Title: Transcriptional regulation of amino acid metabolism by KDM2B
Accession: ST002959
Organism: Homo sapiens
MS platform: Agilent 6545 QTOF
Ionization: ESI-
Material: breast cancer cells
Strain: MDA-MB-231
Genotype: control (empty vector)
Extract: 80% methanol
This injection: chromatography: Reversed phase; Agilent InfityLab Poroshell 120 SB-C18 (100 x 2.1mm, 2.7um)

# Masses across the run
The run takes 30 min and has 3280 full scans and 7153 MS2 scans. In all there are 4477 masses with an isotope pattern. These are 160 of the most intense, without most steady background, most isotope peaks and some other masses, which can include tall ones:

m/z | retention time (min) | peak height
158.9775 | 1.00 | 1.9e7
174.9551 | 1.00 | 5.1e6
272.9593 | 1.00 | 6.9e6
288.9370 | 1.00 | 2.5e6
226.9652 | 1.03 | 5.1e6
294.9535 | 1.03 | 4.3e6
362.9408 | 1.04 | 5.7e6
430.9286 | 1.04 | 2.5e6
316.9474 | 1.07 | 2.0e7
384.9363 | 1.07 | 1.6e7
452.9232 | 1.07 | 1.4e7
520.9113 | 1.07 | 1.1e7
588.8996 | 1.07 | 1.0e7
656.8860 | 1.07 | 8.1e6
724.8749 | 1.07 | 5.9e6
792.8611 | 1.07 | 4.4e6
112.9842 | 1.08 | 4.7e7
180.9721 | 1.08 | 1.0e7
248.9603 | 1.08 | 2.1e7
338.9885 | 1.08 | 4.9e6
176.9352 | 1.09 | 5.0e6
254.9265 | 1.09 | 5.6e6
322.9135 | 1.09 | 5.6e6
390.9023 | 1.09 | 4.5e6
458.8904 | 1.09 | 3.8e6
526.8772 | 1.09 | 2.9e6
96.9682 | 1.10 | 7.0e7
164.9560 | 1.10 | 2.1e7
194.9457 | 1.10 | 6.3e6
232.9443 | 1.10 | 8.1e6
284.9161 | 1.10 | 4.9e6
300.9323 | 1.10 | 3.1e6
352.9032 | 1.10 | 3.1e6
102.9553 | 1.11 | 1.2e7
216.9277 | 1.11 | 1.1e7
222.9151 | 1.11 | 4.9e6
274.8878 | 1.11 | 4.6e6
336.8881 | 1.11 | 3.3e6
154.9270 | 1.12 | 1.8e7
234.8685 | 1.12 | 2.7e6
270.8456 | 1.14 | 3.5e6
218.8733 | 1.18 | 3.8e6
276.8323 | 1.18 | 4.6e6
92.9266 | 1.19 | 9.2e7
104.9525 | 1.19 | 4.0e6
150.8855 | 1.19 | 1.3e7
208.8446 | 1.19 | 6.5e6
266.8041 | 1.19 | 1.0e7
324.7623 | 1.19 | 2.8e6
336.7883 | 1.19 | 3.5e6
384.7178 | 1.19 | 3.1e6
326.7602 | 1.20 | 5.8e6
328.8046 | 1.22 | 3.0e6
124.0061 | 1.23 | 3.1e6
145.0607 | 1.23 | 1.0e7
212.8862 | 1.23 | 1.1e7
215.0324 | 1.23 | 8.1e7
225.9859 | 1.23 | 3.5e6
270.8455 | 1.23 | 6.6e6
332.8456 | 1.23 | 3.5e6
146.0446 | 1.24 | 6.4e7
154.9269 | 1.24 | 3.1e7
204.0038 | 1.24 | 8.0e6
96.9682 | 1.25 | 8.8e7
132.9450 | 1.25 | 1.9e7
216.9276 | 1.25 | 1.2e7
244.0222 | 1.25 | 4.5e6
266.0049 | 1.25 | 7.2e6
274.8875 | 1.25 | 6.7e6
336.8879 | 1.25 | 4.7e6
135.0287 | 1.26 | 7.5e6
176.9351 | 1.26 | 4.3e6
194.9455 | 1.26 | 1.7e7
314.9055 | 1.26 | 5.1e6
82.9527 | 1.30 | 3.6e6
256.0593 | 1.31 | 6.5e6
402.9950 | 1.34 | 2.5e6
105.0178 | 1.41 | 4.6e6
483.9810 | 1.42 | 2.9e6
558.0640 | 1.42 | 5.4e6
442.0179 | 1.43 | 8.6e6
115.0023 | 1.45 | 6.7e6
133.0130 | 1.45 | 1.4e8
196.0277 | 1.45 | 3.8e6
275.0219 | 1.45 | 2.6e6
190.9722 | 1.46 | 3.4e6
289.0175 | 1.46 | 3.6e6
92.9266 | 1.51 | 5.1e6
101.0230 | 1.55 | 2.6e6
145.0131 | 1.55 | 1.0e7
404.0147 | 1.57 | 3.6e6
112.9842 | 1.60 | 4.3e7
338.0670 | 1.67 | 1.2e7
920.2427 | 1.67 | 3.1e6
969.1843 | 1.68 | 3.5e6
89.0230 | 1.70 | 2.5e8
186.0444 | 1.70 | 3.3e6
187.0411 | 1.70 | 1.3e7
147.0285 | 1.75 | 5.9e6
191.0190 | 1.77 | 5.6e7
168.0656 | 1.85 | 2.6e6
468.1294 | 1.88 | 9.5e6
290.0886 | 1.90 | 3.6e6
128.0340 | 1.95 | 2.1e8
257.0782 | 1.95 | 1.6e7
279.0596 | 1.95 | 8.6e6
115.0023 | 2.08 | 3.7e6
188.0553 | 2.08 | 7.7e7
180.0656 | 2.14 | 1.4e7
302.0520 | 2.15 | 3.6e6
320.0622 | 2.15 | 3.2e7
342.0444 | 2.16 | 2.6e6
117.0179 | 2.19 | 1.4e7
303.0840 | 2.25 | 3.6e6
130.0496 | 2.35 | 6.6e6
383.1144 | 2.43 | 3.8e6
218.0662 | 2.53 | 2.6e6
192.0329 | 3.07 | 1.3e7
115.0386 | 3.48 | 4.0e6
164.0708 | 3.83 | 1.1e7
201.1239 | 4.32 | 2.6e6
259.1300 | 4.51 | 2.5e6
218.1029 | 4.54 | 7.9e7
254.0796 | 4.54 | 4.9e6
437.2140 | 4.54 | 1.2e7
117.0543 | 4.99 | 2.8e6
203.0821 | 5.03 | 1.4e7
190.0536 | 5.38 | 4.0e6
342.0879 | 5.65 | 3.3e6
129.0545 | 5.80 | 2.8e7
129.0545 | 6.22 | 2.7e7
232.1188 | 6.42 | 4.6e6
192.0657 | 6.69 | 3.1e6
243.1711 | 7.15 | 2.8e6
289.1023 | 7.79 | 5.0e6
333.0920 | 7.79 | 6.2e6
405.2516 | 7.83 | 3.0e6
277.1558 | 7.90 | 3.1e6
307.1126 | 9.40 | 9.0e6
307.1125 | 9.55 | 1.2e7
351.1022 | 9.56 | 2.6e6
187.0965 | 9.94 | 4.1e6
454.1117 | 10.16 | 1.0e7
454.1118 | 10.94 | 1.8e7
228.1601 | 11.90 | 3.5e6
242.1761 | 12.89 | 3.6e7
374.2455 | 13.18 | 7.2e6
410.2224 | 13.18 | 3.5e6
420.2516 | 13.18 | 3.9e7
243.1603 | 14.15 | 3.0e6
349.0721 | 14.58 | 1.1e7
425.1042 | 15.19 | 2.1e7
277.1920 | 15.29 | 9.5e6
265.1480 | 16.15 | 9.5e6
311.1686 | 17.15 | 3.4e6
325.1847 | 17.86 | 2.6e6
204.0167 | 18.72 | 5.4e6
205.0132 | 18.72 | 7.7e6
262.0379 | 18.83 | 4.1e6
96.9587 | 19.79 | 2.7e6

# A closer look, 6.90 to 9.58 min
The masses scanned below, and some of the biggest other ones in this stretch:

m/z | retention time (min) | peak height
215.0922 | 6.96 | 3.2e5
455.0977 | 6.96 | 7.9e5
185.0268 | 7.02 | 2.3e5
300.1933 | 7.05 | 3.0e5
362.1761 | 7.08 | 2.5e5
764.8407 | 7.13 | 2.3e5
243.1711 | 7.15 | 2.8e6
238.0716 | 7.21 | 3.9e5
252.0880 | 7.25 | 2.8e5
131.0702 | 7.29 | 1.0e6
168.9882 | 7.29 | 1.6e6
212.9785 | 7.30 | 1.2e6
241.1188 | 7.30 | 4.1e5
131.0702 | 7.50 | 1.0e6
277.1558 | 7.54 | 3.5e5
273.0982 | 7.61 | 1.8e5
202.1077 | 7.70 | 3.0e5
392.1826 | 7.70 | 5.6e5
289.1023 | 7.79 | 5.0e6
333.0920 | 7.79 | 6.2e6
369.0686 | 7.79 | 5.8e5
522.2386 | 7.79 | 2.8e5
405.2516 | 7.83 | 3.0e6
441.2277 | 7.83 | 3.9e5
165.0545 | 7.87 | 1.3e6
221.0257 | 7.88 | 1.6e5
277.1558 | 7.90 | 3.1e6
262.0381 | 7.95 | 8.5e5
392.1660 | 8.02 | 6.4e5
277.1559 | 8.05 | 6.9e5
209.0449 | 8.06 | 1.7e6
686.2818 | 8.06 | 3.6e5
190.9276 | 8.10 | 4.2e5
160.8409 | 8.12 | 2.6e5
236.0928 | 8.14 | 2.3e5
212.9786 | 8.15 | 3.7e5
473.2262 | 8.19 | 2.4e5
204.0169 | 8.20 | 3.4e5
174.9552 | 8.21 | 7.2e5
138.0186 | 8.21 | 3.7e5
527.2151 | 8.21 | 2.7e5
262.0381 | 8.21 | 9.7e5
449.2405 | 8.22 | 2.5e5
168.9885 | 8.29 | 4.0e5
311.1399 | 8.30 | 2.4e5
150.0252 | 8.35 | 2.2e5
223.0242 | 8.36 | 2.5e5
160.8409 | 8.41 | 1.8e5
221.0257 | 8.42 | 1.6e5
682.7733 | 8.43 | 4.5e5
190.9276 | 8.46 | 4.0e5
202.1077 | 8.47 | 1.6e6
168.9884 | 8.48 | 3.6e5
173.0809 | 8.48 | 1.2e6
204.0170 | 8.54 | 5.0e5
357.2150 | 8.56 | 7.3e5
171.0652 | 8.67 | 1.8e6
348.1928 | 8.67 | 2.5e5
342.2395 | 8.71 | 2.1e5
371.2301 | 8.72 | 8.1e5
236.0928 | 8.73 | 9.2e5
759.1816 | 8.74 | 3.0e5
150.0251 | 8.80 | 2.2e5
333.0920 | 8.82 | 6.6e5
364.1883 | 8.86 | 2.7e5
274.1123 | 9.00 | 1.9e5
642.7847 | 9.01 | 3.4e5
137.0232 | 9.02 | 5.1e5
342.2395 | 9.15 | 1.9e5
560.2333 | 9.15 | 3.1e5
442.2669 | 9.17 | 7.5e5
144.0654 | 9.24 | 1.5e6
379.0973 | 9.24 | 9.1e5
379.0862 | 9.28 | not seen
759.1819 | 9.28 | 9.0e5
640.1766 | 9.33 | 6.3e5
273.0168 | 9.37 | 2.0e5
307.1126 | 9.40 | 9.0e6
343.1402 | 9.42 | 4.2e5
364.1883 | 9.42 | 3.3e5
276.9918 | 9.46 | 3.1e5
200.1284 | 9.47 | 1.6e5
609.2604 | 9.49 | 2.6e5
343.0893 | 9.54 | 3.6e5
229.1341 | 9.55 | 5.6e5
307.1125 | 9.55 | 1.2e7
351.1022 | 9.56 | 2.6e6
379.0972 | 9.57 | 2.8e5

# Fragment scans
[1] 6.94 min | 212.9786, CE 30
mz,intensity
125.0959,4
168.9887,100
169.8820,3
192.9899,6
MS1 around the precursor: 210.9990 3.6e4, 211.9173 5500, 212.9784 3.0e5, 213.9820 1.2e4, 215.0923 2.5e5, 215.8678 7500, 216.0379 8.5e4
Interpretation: C4HF7O2, seen as [M-H]-; assigned to PFBA, O=C(O)C(F)(F)C(F)(F)C(F)(F)F. Estimated probability 0.95.
Peak assignments: 168.9887 C3F7- loss of CO2
Candidates for C4HF7O2 [M-H]-, with the chance of each: PFBA, O=C(O)C(F)(F)C(F)(F)C(F)(F)F (0.95); not listed (0.05)

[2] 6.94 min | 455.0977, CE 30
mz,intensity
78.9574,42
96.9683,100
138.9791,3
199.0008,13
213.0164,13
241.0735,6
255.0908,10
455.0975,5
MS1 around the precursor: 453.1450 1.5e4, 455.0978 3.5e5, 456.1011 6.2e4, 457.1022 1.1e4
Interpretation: Level 2: flavin mononucleotide | C17H21N4O9P | [M-H]- | Cc1cc2nc3c(=O)[nH]c(=O)nc-3n(CC(O)C(O)C(O)COP(=O)(O)O)c2cc1C. (Flavin nucleotides).
Peak assignments: 455.0975 precursor; 241.0735 C10H14N2O3P-; 213.0164 C6H6N4O3P-; 199.0008 C5H4N4O3P-; 138.9791 C2H4O5P-; 96.9683 H2O4P- dihydrogen phosphate; 78.9574 O3P- metaphosphate

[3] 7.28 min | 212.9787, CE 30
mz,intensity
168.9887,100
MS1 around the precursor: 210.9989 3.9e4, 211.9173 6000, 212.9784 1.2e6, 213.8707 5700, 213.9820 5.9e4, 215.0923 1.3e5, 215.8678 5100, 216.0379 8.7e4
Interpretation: C4HF7O2, seen as [M-H]-; assigned to PFBA, O=C(O)C(F)(F)C(F)(F)C(F)(F)F. Estimated probability 0.95.
Peak assignments: 168.9887 C3F7- loss of CO2
Candidates for C4HF7O2 [M-H]-, with the chance of each: PFBA, O=C(O)C(F)(F)C(F)(F)C(F)(F)F (0.95); not listed (0.05)

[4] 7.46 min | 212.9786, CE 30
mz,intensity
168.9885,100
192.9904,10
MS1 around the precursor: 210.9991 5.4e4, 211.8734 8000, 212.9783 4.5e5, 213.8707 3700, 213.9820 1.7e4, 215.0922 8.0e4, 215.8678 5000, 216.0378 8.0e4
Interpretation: C4HF7O2, seen as [M-H]-; assigned to PFBA, O=C(O)C(F)(F)C(F)(F)C(F)(F)F. Estimated probability 0.95.
Peak assignments: 168.9885 C3F7- loss of CO2
Candidates for C4HF7O2 [M-H]-, with the chance of each: PFBA, O=C(O)C(F)(F)C(F)(F)C(F)(F)F (0.95); not listed (0.05)

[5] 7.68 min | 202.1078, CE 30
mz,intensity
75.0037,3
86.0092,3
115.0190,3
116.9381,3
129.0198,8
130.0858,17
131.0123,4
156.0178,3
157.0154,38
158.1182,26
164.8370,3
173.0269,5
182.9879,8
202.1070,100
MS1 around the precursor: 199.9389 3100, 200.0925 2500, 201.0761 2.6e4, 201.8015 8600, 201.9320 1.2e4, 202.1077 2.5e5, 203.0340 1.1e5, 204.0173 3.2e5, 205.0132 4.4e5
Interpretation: The ion is C9H16NO4-.

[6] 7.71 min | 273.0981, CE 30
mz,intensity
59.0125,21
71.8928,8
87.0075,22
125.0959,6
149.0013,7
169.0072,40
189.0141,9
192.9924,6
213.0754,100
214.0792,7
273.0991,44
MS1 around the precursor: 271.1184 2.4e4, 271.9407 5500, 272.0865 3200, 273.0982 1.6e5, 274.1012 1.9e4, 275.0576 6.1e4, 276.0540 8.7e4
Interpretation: The ion is C12H17O7-. Estimated probability 0.98.
Peak assignments: 213.0754 C10H13O5- loss of C2H4O2; 125.0959 C8H13O- loss of C4H4O6; 87.0075 C3H3O3- loss of C9H14O4; 59.0125 C2H3O2-

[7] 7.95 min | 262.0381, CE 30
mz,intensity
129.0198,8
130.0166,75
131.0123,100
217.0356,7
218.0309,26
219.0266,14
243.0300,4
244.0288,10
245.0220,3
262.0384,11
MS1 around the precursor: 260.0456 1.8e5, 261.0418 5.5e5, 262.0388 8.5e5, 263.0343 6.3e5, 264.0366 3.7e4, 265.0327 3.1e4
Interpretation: Reads as metal adduct ion. Estimated probability 0.60.

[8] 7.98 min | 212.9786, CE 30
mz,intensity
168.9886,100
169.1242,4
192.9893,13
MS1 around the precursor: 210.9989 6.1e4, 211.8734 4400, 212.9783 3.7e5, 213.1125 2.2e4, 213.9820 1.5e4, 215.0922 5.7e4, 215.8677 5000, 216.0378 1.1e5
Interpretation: C4HF7O2, seen as [M-H]-; assigned to PFBA, O=C(O)C(F)(F)C(F)(F)C(F)(F)F. Estimated probability 0.95.
Peak assignments: 168.9886 C3F7- loss of CO2
Candidates for C4HF7O2 [M-H]-, with the chance of each: PFBA, O=C(O)C(F)(F)C(F)(F)C(F)(F)F (0.95); not listed (0.05)

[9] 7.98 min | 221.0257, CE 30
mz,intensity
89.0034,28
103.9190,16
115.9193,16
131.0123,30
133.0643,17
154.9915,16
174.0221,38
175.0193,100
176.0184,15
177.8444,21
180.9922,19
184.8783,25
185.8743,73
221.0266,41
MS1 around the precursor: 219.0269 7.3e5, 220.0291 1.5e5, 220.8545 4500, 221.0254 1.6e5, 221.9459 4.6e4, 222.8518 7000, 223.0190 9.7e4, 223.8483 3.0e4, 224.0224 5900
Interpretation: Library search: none. Formula: undetermined. Neutral losses: CH2O2 to 175.0193.

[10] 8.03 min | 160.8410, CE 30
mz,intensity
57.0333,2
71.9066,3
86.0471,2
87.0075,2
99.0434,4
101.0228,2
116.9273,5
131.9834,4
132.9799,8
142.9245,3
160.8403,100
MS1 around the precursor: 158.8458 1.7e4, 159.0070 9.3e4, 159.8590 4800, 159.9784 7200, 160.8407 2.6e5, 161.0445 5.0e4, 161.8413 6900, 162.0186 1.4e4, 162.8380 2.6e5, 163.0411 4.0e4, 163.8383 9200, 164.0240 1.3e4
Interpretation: Reads as inorganic or metal-containing ion. This scan alone may not settle the call. Estimated probability 0.78.

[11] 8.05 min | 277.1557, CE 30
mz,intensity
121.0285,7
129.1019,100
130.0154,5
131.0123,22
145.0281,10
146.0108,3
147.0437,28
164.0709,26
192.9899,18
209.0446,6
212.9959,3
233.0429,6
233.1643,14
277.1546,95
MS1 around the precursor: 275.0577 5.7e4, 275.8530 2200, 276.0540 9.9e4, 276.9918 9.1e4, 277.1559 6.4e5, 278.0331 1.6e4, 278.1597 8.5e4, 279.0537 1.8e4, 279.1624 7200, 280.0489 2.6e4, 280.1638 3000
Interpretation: The ion is C15H21N2O3-. Estimated probability 1.00.
Peak assignments: 277.1546 precursor; 233.1643 C14H21N2O- loss of CO2; 164.0709 C9H10NO2- loss of C6H11NO; 147.0437 C9H7O2- loss of C6H14N2O; 145.0281 C9H5O2- loss of C6H16N2O; 129.1019 C6H13N2O- loss of C9H8O2; 121.0285 C7H5O2- loss of C8H16N2O

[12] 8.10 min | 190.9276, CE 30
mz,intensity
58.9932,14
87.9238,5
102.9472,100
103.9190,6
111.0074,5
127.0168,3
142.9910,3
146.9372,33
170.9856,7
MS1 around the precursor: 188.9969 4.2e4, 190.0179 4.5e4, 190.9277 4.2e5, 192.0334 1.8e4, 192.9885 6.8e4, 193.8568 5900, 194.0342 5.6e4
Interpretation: Reads as inorganic or metal-containing ion. Estimated probability 0.80.

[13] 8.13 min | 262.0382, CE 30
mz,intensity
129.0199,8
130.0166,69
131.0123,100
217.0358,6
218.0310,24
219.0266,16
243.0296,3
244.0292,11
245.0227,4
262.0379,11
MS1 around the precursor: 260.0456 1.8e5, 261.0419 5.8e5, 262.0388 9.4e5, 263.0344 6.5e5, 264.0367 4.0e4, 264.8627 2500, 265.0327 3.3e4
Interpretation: Reads as metal adduct ion. Estimated probability 0.60.

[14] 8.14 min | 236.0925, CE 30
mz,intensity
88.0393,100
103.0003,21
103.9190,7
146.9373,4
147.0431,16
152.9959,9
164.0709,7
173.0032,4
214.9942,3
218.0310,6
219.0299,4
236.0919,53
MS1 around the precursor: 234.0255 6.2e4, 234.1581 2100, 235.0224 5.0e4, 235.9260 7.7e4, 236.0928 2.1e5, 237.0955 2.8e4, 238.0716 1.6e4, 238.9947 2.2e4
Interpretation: Best ion formula, uncertain: C12H14NO4-. This spectrum alone may not be enough to confirm it. Estimated probability 0.77.
Peak assignments: 236.0919 precursor; 164.0709 C9H10NO2- loss of C3H4O2; 147.0431 C9H7O2- loss of C3H7NO2; 88.0393 C3H6NO2- loss of C9H8O2

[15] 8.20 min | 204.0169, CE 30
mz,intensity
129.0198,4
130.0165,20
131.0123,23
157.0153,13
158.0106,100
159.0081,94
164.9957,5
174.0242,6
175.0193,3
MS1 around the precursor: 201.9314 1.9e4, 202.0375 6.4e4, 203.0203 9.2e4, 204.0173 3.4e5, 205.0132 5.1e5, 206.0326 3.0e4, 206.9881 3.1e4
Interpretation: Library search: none. Formula: undetermined. Neutral losses: CH2O2 to 158.0106, C2H2O3 to 130.0165.

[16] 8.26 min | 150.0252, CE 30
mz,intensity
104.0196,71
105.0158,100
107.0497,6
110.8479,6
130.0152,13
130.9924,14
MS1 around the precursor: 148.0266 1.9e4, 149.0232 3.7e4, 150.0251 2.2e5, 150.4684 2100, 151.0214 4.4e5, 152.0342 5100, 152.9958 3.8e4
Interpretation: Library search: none. Formula: undetermined. Neutral losses: CH2O2 to 104.0196.

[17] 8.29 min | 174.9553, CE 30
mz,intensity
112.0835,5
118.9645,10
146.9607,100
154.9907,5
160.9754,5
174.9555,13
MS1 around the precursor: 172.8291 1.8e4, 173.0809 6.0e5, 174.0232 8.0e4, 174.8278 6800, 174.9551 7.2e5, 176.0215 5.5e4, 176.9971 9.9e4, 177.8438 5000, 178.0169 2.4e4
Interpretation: Probably not a sample metabolite as such: calcium adduct ion, CaC3H3O6-. This scan alone may not settle the call. Estimated probability 0.85.

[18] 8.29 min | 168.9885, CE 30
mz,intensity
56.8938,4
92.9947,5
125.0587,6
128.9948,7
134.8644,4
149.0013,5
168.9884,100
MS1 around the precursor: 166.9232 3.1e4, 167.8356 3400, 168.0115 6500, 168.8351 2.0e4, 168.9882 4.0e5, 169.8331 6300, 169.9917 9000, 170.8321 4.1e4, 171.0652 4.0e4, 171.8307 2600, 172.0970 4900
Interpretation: Reads as inorganic or metal-containing ion. This scan alone may not settle the call. Estimated probability 0.78.

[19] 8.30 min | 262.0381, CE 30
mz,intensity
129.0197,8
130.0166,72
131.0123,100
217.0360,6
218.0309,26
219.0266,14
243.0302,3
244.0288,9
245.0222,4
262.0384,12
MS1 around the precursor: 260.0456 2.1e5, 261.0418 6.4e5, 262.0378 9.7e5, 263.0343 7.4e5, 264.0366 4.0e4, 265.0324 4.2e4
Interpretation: Reads as metal adduct ion. Estimated probability 0.60.

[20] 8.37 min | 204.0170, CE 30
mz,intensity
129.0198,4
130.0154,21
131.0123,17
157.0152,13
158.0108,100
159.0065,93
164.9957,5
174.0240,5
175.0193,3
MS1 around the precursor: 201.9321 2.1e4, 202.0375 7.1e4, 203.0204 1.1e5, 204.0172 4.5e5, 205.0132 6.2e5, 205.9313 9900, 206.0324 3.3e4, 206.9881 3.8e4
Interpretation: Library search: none. Formula: undetermined. Neutral losses: CH2O2 to 158.0108, C2H2O3 to 130.0154.

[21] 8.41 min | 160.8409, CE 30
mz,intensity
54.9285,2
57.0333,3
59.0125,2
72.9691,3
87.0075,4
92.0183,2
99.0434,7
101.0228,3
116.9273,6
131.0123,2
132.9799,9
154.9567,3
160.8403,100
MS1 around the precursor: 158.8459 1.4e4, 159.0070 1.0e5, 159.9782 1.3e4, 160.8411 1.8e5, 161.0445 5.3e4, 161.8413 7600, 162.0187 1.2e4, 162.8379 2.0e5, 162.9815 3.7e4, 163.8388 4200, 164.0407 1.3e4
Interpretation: Reads as inorganic or metal-containing ion. This scan alone may not settle the call. Estimated probability 0.78.

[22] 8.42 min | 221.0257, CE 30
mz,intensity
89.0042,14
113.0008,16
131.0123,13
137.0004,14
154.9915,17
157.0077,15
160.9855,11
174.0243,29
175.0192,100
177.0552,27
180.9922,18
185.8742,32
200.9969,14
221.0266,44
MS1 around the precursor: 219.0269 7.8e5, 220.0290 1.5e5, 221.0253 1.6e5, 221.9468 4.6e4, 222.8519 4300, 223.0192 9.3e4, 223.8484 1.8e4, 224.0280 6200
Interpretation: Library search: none. Formula: undetermined. Neutral losses: CH2O2 to 175.0192, CH2O2 + H2O to 157.0077.

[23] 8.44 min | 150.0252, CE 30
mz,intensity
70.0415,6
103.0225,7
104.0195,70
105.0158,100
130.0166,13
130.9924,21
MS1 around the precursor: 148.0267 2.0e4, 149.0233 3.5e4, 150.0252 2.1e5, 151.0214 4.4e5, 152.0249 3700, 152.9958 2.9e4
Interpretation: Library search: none. Formula: undetermined. Neutral losses: HF to 130.0166, CH2O2 to 104.0195.

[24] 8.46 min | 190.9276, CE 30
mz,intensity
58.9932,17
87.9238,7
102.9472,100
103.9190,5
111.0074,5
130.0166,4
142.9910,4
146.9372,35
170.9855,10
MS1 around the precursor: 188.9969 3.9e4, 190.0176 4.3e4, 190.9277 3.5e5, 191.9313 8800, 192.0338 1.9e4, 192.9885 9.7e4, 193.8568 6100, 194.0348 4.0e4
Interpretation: Reads as inorganic or metal-containing ion. Estimated probability 0.80.

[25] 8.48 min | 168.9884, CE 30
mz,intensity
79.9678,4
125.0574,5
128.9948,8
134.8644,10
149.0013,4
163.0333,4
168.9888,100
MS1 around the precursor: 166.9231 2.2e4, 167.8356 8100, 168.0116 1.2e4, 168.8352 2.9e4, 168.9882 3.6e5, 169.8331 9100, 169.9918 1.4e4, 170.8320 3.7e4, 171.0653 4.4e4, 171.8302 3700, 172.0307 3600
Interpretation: Reads as inorganic or metal-containing ion. This scan alone may not settle the call. Estimated probability 0.78.

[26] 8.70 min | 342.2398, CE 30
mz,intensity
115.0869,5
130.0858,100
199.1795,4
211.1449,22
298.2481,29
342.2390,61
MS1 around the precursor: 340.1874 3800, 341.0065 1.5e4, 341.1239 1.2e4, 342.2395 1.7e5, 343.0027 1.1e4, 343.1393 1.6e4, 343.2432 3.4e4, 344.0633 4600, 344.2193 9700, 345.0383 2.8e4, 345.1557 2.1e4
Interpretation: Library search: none. Candidate ion formulas, none certain: C17H32N3O4- 0.86. The first would be C17H33N3O4 as [M-H]-. Assuming C17H32N3O4-: assigned product ions: 298.2481 C16H32N3O2-, 130.0858 C6H12NO2-, 115.0869 C5H11N2O-. Neutral losses: CO2 to 298.2481.

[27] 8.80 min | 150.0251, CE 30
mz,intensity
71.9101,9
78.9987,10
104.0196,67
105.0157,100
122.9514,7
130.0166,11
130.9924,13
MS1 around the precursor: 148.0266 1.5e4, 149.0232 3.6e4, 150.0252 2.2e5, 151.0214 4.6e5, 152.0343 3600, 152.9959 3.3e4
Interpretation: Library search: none. Formula: undetermined. Neutral losses: HF to 130.0166, CH2O2 to 104.0196.

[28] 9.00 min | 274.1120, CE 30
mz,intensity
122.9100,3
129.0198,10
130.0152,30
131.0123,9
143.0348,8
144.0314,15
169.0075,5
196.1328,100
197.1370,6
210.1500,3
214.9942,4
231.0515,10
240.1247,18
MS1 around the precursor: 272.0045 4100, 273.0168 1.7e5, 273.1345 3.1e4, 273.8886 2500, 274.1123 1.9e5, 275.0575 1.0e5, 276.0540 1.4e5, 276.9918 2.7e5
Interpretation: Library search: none. Candidate ion formulas, none certain: C12H20NO4S- 0.19.

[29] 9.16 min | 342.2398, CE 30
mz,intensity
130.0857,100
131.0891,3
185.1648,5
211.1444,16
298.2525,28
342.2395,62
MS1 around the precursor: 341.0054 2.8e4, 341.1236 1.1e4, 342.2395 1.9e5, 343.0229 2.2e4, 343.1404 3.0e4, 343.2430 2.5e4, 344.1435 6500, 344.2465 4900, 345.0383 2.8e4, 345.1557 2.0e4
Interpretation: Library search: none. Candidate ion formulas, none certain: C17H32N3O4- 0.36.

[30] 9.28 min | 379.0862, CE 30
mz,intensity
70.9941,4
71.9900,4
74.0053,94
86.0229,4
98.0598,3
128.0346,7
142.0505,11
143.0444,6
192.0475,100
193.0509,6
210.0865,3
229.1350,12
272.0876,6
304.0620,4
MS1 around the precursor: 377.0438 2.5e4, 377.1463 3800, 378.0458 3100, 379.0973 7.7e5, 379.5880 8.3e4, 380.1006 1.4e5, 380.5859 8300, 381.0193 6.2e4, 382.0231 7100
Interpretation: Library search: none. Formula: undetermined.

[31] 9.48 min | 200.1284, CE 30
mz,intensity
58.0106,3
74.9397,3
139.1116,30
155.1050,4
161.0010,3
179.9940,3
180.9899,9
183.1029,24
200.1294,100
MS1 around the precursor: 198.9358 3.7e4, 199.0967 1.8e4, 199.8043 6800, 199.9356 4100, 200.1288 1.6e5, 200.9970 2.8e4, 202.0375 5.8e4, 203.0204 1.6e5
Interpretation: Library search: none. Formula: undetermined. Neutral losses: CH3NO to 155.1050.

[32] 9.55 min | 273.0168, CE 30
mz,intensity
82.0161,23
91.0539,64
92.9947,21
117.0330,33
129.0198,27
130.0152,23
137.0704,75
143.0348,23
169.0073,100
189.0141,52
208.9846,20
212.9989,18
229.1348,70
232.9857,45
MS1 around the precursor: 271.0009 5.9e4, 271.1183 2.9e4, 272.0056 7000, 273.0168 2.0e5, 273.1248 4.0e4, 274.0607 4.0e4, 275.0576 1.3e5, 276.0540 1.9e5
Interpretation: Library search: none. Formula: undetermined.

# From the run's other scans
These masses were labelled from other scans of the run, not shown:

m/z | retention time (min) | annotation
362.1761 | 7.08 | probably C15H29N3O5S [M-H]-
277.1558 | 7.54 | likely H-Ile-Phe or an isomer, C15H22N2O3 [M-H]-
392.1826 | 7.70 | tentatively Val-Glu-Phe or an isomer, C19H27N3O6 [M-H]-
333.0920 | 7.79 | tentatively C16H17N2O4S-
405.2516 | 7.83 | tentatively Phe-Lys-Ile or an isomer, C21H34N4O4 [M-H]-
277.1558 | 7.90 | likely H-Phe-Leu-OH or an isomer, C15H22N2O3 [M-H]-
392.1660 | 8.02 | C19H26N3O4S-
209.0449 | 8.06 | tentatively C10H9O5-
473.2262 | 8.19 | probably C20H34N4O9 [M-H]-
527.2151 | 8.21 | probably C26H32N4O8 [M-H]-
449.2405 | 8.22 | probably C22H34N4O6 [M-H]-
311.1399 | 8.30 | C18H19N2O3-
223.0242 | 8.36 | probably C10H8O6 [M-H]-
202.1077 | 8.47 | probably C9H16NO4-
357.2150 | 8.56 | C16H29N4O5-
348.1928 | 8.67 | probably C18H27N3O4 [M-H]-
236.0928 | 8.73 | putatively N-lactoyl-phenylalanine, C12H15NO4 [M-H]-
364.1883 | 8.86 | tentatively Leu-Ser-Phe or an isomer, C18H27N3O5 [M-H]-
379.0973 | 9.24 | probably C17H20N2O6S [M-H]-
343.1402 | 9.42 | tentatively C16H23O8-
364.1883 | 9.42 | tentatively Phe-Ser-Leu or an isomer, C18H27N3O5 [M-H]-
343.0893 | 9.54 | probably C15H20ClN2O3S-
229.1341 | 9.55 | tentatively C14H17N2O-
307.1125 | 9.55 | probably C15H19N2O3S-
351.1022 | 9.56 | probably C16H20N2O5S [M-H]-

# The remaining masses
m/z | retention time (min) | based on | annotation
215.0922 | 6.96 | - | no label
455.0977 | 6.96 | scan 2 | putatively flavin mononucleotide, C17H21N4O9P [M-H]-
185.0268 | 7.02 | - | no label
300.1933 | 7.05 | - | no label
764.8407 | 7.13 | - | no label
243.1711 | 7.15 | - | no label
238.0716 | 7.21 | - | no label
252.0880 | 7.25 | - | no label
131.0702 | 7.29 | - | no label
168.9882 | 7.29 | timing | probably an in-source fragment of the molecule that gives 212.9785 (PFBA), usually a lab contaminant
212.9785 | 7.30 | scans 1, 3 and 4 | PFBA, C4HF7O2 [M-H]-, usually a lab contaminant
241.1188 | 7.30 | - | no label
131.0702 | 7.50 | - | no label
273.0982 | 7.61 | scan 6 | C12H17O7-
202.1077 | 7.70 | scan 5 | probably C9H16NO4-
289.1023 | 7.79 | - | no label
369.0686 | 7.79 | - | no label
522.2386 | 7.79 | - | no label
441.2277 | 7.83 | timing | probably [M+Cl]- of the molecule that gives 405.2516 (tentatively Phe-Lys-Ile or an isomer)
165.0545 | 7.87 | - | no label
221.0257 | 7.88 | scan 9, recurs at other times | no label (perhaps background, or a peak's tail)
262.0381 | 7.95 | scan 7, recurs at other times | probably a metal adduct ion (perhaps background, or a peak's tail)
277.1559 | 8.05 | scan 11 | C15H21N2O3-
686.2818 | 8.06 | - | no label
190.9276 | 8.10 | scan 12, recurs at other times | probably an inorganic or metal-containing ion (perhaps background, or a peak's tail)
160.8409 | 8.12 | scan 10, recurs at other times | probably an inorganic or metal-containing ion (perhaps background, or a peak's tail)
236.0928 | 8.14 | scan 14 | tentatively C12H14NO4-
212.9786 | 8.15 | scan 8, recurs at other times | PFBA, C4HF7O2 [M-H]-, usually a lab contaminant (perhaps background, or a peak's tail)
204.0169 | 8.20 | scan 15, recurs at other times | no label (perhaps background, or a peak's tail)
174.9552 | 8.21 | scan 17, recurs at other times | probably a calcium adduct ion (perhaps background, or a peak's tail)
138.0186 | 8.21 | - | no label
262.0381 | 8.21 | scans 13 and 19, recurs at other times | probably a metal adduct ion (perhaps background, or a peak's tail)
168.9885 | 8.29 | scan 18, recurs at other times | probably an inorganic or metal-containing ion (perhaps background, or a peak's tail)
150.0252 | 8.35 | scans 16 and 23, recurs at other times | no label (perhaps background, or a peak's tail)
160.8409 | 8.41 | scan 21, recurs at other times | probably an inorganic or metal-containing ion (perhaps background, or a peak's tail)
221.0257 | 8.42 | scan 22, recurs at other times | no label (perhaps background, or a peak's tail)
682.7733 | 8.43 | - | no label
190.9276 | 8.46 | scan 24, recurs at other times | probably an inorganic or metal-containing ion (perhaps background, or a peak's tail)
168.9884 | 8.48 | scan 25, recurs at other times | probably an inorganic or metal-containing ion (perhaps background, or a peak's tail)
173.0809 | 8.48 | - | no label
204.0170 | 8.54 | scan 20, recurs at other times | no label (perhaps background, or a peak's tail)
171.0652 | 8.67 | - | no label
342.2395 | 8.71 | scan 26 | no label
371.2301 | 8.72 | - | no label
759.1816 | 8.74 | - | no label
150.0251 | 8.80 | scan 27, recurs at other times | no label (perhaps background, or a peak's tail)
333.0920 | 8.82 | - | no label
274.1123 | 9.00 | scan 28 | no label
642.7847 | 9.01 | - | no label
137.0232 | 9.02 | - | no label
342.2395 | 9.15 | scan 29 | no label
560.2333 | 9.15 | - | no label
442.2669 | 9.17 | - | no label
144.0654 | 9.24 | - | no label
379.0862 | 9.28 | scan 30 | no label
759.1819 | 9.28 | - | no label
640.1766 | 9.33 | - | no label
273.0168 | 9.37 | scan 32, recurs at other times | no label (perhaps background, or a peak's tail)
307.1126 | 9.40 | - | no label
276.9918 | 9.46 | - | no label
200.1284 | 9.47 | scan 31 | no label
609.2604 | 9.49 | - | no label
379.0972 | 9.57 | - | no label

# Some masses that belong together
- At 7.30 min, 2 masses probably come from one molecule, PFBA (C4HF7O2), usually a lab contaminant: 212.9785 [M-H]- and 168.9882 fragment.
- At 7.83 min, 2 masses probably come from one molecule, tentatively Phe-Lys-Ile or an isomer (C21H34N4O4): 405.2516 [M-H]- and 441.2277 [M+Cl]-.